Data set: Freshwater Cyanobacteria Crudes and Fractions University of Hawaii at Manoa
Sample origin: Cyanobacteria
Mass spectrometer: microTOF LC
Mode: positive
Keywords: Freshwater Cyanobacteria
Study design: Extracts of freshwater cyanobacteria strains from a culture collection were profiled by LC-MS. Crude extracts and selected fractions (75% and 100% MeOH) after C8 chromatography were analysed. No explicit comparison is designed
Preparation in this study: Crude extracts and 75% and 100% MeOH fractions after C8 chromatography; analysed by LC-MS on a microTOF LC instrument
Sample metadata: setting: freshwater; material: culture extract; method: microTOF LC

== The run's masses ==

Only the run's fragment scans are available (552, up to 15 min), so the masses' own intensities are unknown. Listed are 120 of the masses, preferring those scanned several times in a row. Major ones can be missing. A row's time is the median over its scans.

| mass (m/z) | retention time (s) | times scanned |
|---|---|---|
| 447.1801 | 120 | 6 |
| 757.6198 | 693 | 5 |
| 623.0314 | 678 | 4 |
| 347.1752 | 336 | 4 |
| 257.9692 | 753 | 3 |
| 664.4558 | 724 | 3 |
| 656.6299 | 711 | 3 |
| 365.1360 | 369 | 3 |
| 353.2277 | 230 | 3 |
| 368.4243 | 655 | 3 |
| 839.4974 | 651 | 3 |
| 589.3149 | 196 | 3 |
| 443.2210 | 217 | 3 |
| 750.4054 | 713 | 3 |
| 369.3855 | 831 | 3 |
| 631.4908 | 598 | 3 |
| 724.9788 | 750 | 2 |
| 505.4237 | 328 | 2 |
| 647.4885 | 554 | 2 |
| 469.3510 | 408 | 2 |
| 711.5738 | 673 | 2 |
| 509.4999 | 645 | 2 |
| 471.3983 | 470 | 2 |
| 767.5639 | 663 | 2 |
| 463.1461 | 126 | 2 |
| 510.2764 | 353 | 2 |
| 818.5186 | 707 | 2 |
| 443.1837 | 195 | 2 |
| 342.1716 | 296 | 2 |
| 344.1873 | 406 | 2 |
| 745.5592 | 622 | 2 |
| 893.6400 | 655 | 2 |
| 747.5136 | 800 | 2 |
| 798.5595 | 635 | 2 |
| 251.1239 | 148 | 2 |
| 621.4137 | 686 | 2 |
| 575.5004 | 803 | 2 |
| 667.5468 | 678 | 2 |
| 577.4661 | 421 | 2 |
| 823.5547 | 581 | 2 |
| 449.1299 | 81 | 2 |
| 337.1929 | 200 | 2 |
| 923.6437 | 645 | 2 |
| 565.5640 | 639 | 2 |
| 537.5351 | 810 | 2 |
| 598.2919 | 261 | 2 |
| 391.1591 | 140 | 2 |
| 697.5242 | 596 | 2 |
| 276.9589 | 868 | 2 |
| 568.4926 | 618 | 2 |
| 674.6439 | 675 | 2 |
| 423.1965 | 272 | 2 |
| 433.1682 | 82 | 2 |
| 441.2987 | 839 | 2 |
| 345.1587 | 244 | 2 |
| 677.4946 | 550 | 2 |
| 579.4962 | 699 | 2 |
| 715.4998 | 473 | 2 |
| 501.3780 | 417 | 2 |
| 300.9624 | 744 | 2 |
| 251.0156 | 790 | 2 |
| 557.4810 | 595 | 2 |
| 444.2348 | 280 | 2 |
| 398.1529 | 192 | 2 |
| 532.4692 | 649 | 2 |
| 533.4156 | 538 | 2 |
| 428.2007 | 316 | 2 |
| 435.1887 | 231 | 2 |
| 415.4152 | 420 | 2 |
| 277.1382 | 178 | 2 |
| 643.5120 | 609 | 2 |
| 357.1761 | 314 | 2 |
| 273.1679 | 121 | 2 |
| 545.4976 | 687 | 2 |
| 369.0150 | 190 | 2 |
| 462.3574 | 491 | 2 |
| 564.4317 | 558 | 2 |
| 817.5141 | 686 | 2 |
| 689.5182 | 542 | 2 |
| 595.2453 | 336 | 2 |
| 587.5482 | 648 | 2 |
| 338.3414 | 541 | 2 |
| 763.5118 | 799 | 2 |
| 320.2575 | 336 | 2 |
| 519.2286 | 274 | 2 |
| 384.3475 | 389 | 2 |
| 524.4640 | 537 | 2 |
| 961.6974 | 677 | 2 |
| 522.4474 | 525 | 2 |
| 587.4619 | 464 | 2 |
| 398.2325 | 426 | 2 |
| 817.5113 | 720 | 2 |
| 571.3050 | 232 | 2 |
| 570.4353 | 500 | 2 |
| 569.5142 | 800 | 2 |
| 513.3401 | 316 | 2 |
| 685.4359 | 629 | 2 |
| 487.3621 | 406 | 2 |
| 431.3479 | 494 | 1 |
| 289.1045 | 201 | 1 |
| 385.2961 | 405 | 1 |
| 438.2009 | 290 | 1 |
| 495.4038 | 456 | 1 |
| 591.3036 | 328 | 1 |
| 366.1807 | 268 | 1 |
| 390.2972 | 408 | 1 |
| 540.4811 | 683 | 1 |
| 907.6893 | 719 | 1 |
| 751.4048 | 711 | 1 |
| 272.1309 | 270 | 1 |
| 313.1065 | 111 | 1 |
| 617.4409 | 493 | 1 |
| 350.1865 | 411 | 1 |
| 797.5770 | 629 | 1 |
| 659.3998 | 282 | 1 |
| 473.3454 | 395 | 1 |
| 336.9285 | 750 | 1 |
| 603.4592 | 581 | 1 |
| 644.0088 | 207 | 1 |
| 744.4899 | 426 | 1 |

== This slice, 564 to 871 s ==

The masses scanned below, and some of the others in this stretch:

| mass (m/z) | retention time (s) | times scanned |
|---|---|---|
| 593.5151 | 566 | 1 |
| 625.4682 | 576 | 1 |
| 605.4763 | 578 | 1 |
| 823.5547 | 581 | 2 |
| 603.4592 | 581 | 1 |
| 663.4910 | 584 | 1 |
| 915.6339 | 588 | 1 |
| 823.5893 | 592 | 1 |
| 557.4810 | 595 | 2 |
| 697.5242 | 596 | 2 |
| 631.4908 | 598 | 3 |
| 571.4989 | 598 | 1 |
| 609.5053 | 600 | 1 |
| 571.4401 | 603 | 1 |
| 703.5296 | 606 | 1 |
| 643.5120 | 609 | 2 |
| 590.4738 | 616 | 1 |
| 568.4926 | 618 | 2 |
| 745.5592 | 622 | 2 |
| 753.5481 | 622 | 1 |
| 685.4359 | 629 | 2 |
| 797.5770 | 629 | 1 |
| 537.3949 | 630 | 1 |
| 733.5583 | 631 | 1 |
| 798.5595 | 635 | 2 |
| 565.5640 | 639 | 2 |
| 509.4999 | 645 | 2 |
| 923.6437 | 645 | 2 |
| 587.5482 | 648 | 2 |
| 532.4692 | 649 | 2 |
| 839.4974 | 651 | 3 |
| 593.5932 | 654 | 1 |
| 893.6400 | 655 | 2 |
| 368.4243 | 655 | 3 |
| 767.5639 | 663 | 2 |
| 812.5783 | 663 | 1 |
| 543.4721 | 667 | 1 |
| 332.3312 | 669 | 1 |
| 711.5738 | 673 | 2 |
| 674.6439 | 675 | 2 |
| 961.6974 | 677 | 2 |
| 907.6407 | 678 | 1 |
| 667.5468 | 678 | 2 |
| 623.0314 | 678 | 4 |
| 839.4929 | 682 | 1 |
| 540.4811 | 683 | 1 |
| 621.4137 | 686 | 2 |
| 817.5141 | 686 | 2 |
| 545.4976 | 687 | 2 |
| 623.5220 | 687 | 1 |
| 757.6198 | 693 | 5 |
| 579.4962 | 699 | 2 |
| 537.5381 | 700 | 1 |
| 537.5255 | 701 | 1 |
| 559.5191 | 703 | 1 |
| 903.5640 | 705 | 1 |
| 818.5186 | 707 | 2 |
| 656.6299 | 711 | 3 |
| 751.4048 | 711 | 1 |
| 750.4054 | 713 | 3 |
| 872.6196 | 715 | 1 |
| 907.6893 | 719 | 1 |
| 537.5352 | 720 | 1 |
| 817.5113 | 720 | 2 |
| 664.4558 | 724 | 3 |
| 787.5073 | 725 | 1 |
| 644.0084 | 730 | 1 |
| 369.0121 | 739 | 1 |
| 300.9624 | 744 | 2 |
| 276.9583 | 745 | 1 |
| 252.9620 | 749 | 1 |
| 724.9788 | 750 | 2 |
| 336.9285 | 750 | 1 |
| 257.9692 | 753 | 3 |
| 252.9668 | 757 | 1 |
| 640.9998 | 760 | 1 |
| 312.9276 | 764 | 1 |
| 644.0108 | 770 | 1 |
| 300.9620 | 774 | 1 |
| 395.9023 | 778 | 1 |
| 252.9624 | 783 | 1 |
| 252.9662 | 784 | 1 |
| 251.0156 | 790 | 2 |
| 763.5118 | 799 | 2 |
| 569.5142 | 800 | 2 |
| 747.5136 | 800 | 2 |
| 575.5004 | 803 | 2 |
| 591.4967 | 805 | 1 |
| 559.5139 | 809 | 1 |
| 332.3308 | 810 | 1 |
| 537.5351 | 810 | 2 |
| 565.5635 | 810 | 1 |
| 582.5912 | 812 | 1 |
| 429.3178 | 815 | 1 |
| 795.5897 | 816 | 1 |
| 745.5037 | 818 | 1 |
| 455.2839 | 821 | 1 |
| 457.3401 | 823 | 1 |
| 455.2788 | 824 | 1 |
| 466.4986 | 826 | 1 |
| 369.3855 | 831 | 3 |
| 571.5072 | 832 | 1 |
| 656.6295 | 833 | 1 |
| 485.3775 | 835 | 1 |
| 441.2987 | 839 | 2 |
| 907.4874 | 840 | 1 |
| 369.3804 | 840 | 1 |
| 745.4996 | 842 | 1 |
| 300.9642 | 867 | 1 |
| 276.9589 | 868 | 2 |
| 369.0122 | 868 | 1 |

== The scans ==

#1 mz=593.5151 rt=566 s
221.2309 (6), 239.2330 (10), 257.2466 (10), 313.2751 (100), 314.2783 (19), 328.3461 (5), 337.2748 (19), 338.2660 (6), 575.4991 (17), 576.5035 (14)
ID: Composition C37H69O5+; not identified further.

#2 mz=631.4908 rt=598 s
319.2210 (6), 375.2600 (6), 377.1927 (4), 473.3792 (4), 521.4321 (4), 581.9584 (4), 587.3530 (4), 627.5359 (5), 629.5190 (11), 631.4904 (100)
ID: Best ion formula, uncertain: C37H68NaO6+. This ion alone may not settle the call.

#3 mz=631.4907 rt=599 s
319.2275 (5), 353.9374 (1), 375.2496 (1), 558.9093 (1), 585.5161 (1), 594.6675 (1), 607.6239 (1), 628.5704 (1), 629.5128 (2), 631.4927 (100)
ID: Best ion formula, uncertain: C37H68NaO6+. This ion alone may not settle the call.

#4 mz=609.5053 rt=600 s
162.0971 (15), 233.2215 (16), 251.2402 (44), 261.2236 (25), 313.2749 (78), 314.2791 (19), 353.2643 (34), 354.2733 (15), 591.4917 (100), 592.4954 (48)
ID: Best ion formula, uncertain: C37H69O6+.

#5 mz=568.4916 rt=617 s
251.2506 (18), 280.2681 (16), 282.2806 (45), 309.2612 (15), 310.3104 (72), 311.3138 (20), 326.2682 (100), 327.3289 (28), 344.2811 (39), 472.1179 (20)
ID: Best ion formula, uncertain: C34H66NO5+.

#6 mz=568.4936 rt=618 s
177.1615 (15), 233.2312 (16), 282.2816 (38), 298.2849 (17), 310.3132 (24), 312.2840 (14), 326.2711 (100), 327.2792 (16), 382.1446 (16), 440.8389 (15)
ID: Best ion formula, uncertain: C34H66NO5+.

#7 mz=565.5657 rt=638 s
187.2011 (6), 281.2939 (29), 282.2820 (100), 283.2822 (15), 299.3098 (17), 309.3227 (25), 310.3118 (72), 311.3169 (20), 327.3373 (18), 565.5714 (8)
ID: Composition C36H73N2O2+; not identified further. Some main peaks are unassigned, so the spectrum may be mixed.

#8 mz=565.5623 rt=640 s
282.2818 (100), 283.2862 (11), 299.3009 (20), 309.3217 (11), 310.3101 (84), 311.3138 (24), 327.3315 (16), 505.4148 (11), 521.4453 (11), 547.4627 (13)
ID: Composition C36H73N2O2+; not identified further. This scan alone may not settle the call.

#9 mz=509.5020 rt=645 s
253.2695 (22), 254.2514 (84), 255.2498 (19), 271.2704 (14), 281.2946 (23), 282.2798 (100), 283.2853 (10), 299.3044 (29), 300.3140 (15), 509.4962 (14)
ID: Ion C32H65N2O2+, likely [M+H]+ of C32H64N2O2; structure open.

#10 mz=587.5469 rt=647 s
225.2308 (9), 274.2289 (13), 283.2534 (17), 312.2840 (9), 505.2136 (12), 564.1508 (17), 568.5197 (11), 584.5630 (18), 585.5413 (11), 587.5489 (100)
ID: Composition C36H72N2NaO2+; not identified further. This ion alone may not settle the call.

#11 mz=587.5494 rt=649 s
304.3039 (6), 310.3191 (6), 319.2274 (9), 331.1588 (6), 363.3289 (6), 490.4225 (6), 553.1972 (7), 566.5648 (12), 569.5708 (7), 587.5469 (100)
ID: Composition C36H72N2NaO2+; not identified further. This ion alone may not settle the call.

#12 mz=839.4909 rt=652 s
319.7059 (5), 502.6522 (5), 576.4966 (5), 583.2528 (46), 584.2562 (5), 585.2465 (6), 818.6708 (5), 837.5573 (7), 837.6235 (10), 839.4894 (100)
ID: Best ion formula, uncertain: C46H72NaO12+.

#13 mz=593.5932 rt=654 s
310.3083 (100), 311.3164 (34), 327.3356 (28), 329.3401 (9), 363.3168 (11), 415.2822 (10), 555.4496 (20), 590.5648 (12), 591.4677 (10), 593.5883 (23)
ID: Best ion formula, uncertain: C38H77N2O2+.

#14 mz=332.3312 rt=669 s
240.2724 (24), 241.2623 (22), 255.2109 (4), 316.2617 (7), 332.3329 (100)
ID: Best ion formula, uncertain: C23H42N+.

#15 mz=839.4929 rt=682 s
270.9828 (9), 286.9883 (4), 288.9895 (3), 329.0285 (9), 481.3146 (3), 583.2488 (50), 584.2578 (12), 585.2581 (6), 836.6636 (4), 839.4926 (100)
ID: Best ion formula, uncertain: C46H72NaO12+.

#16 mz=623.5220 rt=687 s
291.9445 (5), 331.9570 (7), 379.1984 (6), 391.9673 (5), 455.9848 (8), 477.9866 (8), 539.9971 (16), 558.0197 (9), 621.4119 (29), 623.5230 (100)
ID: Likely inorganic or metal-containing ion.

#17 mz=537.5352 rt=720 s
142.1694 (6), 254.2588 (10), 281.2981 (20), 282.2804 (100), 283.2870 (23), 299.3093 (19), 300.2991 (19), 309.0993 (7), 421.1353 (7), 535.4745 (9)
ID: Best ion formula, uncertain: C34H69N2O2+.

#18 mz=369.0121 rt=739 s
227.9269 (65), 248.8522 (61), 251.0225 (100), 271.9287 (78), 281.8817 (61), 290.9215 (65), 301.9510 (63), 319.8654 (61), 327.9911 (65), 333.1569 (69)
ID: Likely inorganic or metal-containing ion.

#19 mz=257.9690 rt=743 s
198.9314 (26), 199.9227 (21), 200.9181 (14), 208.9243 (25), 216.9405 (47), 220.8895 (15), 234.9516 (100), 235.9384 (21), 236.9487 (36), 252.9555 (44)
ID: Likely inorganic or metal-containing ion.

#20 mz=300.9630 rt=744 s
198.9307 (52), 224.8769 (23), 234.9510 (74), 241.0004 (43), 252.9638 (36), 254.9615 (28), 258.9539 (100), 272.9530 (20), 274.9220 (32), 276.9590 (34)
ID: Likely inorganic or metal-containing ion.

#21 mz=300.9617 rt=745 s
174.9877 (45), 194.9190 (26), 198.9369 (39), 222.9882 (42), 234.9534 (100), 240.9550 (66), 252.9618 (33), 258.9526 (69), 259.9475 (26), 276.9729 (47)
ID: Likely inorganic or metal-containing ion.

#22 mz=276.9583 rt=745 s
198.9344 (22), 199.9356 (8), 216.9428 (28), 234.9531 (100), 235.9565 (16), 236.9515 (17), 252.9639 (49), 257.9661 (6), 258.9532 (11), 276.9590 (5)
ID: Likely inorganic or metal-containing ion.

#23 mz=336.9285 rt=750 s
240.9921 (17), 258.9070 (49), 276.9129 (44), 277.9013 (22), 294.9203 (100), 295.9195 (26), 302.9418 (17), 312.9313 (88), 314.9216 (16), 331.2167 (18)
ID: Likely inorganic or metal-containing ion.

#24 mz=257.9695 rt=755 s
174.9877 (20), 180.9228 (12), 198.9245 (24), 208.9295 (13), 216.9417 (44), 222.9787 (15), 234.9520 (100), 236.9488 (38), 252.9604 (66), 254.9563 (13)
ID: Likely inorganic or metal-containing ion.

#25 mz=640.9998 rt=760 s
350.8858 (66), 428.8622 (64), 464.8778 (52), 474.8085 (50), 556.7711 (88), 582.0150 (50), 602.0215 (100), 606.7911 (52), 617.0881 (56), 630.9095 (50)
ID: Likely inorganic or metal-containing ion.

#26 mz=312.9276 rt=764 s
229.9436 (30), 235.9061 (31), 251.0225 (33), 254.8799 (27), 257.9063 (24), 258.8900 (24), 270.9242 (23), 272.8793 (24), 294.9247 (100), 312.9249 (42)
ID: Likely inorganic or metal-containing ion.

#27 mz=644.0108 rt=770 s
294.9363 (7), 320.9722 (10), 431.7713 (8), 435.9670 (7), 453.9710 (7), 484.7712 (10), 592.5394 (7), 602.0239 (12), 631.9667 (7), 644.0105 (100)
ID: Likely inorganic or metal-containing ion.

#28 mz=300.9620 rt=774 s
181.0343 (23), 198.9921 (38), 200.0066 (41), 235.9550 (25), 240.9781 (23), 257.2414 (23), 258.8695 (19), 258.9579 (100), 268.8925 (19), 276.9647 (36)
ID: Likely inorganic or metal-containing ion.

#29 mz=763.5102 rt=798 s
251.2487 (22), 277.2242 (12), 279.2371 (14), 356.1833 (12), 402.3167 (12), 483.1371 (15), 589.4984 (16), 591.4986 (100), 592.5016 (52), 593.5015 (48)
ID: Composition C40H76O11P+; not identified further. This scan alone may not settle the call.

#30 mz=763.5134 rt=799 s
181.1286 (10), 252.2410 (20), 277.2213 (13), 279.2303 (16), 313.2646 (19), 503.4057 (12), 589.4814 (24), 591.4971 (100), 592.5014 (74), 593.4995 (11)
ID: Best ion formula, uncertain: C40H76O11P+.

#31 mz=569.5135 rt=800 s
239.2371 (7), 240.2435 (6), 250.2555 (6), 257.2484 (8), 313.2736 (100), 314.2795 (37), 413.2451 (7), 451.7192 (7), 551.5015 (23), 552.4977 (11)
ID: Ion C35H69O5+, likely [M+H]+ of C35H68O5; structure open. Class: Glycerolipids.
Peak assignments: 239.2371 C16H31O+; 257.2484 C16H33O2+; 313.2736 C19H37O3+

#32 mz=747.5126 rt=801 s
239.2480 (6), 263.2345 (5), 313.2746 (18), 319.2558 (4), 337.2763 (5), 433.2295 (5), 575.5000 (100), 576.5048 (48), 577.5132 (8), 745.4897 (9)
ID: Composition C40H76O10P+; not identified further.

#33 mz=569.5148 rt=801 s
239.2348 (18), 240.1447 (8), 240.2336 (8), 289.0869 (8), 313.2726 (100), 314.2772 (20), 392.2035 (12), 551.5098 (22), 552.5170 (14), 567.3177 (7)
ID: Composition C35H69O5+; not identified further.

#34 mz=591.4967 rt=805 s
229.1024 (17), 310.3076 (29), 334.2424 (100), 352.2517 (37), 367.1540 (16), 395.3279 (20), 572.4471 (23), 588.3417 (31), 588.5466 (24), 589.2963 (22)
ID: Comes out with scan 31, and the two masses fit one molecule, C35H68O5, as [M+H]+ there and [M+Na]+ here. The ion is then C35H68NaO5+.

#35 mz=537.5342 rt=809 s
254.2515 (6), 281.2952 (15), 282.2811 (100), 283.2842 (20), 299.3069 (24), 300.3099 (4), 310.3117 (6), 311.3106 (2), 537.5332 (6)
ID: Composition C34H69N2O2+; not identified further.

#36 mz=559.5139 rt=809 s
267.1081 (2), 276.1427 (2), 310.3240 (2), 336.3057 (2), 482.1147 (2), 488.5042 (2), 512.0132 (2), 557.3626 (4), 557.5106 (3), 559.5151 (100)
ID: Composition C34H68N2NaO2+; not identified further. This ion alone may not settle the call.

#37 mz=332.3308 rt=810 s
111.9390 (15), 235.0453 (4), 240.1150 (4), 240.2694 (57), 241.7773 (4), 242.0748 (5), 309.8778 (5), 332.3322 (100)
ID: [M]+ of C23H42N; a weak lead is Benzyl-dimethyl-tetradecylammonium, CCCCCCCCCCCCCC[N+](C)(C)Cc1ccccc1 or something close to it. Class: Benzene and substituted derivatives.
Peak assignments: 240.2694 C16H34N+ loss of C7H8; 332.3322 C23H42N+ (precursor)

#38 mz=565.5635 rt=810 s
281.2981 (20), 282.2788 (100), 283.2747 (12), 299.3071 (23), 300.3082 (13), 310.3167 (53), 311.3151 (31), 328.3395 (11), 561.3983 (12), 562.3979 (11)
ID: Best ion formula, uncertain: C36H73N2O2+. This ion alone may not settle the call. Some main peaks are unassigned, so the spectrum may be mixed.

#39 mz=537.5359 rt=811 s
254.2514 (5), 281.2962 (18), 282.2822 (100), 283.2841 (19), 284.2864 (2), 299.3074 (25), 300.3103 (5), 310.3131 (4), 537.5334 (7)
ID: Composition C34H69N2O2+; not identified further. Some main peaks are unassigned, so the spectrum may be mixed.

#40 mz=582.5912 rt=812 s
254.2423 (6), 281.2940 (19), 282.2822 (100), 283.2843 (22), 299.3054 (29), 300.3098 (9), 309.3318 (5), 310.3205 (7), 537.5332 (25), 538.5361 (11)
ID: Best ion formula, uncertain: C36H76N3O2+. Some main peaks are unassigned, so the spectrum may be mixed.

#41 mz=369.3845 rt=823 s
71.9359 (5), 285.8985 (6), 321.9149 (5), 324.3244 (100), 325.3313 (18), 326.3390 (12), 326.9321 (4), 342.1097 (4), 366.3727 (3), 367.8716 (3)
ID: Best ion formula, uncertain: C23H49N2O+.

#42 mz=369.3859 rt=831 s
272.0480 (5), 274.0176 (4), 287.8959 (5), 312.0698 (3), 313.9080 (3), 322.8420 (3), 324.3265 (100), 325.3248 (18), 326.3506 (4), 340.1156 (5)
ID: Best ion formula, uncertain: C23H49N2O+.
Structure candidates for C23H48N2O [M+H]+, most likely first: 38% Stearamidopropyl dimethylamine, CCCCCCCCCCCCCCCCCC(=O)NCCCN(C)C; 12% N-[3-(dimethylamino)propyl]-16-methylheptadecanamide, CC(C)CCCCCCCCCCCCCCC(=O)NCCCN(C)C; 50% other
Peak assignments: 324.3265 C21H42NO+ loss of C2H7N

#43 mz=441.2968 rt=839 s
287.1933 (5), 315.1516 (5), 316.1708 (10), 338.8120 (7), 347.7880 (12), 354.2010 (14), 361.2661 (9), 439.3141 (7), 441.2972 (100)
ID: Best ion formula, uncertain: C26H42NaO4+.

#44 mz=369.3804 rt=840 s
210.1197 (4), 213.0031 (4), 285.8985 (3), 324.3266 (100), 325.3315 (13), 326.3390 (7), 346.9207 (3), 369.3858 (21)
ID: Best ion formula, uncertain: C23H49N2O+.
Structure candidates for C23H48N2O [M+H]+, most likely first: 12% Stearamidopropyl dimethylamine, CCCCCCCCCCCCCCCCCC(=O)NCCCN(C)C; 9% N-[3-(dimethylamino)propyl]-16-methylheptadecanamide, CC(C)CCCCCCCCCCCCCCC(=O)NCCCN(C)C; 79% other
Peak assignments: 324.3266 C21H42NO+ loss of C2H7N; 369.3858 C23H49N2O+ (precursor)

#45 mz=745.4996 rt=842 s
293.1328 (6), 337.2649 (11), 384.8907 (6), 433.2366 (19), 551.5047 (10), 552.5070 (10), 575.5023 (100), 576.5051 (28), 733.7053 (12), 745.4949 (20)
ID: Best ion formula, uncertain: C40H74O10P+.
Peak assignments: 293.1328 C23H17+; 551.5047 C35H67O4+; 575.5023 C37H67O4+; 745.4949 C40H74O10P+ (precursor)

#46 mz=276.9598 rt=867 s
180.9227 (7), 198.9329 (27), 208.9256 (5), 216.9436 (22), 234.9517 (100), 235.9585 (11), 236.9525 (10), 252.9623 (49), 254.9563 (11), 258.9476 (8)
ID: Likely inorganic or metal-containing ion.

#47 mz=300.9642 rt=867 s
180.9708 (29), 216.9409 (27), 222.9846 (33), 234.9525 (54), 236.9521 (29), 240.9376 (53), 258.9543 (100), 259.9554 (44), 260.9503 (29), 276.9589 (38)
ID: Likely inorganic or metal-containing ion.

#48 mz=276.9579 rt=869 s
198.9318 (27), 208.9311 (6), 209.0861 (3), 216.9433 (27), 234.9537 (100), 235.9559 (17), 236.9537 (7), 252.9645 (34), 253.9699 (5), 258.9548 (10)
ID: Likely inorganic or metal-containing ion.

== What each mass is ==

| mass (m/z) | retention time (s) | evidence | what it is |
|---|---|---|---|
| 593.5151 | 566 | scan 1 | probably C37H69O5+ |
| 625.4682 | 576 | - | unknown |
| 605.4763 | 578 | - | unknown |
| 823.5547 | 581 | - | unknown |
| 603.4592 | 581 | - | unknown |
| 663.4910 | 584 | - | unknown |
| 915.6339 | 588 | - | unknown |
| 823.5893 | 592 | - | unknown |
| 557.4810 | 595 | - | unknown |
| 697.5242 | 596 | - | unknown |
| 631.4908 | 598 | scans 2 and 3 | tentatively C37H68NaO6+ |
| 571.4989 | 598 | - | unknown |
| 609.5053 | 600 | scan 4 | tentatively C37H69O6+ |
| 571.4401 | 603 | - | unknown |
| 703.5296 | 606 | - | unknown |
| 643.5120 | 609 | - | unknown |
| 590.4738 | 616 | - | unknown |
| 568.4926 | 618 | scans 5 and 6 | tentatively C34H66NO5+ |
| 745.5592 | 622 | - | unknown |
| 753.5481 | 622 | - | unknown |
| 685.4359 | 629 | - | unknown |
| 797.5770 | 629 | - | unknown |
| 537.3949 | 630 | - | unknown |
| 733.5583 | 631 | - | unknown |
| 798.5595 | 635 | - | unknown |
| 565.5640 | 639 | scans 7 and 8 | probably C36H73N2O2+ (the spectrum may be mixed) |
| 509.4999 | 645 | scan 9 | probably C32H64N2O2 [M+H]+ |
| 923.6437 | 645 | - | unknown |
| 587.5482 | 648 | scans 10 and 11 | probably C36H72N2NaO2+ |
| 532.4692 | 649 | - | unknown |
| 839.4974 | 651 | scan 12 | tentatively C46H72NaO12+ |
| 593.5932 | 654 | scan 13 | tentatively C38H77N2O2+ |
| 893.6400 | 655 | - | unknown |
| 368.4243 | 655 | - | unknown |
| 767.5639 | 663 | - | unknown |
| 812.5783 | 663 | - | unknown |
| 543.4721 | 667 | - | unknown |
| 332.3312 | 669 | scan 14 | tentatively C23H42N+ |
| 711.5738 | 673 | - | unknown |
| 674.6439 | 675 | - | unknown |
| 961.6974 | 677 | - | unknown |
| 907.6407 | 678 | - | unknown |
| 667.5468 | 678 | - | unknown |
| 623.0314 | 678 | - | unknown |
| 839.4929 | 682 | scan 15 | tentatively C46H72NaO12+ |
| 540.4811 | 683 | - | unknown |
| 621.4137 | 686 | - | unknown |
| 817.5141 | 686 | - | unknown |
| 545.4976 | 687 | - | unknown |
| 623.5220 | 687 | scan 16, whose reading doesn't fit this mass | unknown |
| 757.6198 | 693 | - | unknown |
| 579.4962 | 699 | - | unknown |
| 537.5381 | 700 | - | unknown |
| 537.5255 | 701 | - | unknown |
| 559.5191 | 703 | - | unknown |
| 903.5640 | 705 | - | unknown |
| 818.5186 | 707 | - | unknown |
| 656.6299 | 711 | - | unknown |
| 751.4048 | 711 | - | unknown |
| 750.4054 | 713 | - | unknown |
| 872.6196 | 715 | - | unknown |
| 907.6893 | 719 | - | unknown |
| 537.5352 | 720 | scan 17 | tentatively C34H69N2O2+ |
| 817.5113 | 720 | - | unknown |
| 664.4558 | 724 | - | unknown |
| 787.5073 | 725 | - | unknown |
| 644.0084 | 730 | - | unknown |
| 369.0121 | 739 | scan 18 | probably an inorganic or metal-containing ion |
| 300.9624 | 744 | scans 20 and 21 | probably an inorganic or metal-containing ion |
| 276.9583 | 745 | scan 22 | probably an inorganic or metal-containing ion |
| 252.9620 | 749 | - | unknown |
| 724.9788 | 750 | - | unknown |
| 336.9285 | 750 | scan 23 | probably an inorganic or metal-containing ion |
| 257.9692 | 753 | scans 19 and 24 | probably an inorganic or metal-containing ion |
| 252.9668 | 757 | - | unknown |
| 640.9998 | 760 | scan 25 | probably an inorganic or metal-containing ion |
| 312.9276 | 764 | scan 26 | probably an inorganic or metal-containing ion |
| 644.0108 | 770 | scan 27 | probably an inorganic or metal-containing ion |
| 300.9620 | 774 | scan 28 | probably an inorganic or metal-containing ion |
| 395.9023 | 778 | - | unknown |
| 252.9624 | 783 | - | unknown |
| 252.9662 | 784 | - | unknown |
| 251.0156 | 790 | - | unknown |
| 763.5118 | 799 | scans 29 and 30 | probably C40H76O11P+ |
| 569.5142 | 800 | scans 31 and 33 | probably C35H68O5 [M+H]+ |
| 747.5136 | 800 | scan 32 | probably C40H76O10P+ |
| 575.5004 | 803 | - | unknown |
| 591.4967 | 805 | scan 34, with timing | probably [M+Na]+ of the molecule that gives 569.5142 (C35H68O5) |
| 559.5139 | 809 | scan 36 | probably C34H68N2NaO2+ |
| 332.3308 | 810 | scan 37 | tentatively Benzyl-dimethyl-tetradecylammonium or an isomer, C23H42N [M]+, usually a lab contaminant |
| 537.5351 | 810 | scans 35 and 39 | probably C34H69N2O2+ |
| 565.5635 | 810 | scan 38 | tentatively C36H73N2O2+ (the spectrum may be mixed) |
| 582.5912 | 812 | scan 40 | tentatively C36H76N3O2+ (the spectrum may be mixed) |
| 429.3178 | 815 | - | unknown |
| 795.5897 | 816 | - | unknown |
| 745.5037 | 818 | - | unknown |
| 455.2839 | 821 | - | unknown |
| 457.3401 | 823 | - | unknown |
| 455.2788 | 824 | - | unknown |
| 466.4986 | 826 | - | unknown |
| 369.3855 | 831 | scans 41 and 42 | tentatively C23H49N2O+ |
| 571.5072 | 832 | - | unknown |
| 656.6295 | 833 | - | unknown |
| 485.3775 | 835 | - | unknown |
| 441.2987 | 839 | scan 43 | tentatively C26H42NaO4+ |
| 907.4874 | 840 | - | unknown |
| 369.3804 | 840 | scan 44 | tentatively C23H49N2O+ |
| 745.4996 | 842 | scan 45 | tentatively C40H74O10P+ |
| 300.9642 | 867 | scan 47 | probably an inorganic or metal-containing ion |
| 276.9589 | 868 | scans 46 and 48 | probably an inorganic or metal-containing ion |
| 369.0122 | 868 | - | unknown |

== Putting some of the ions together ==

- At 800 s, 2 masses probably come from one molecule, C35H68O5: 569.5142 [M+H]+ and 591.4967 [M+Na]+.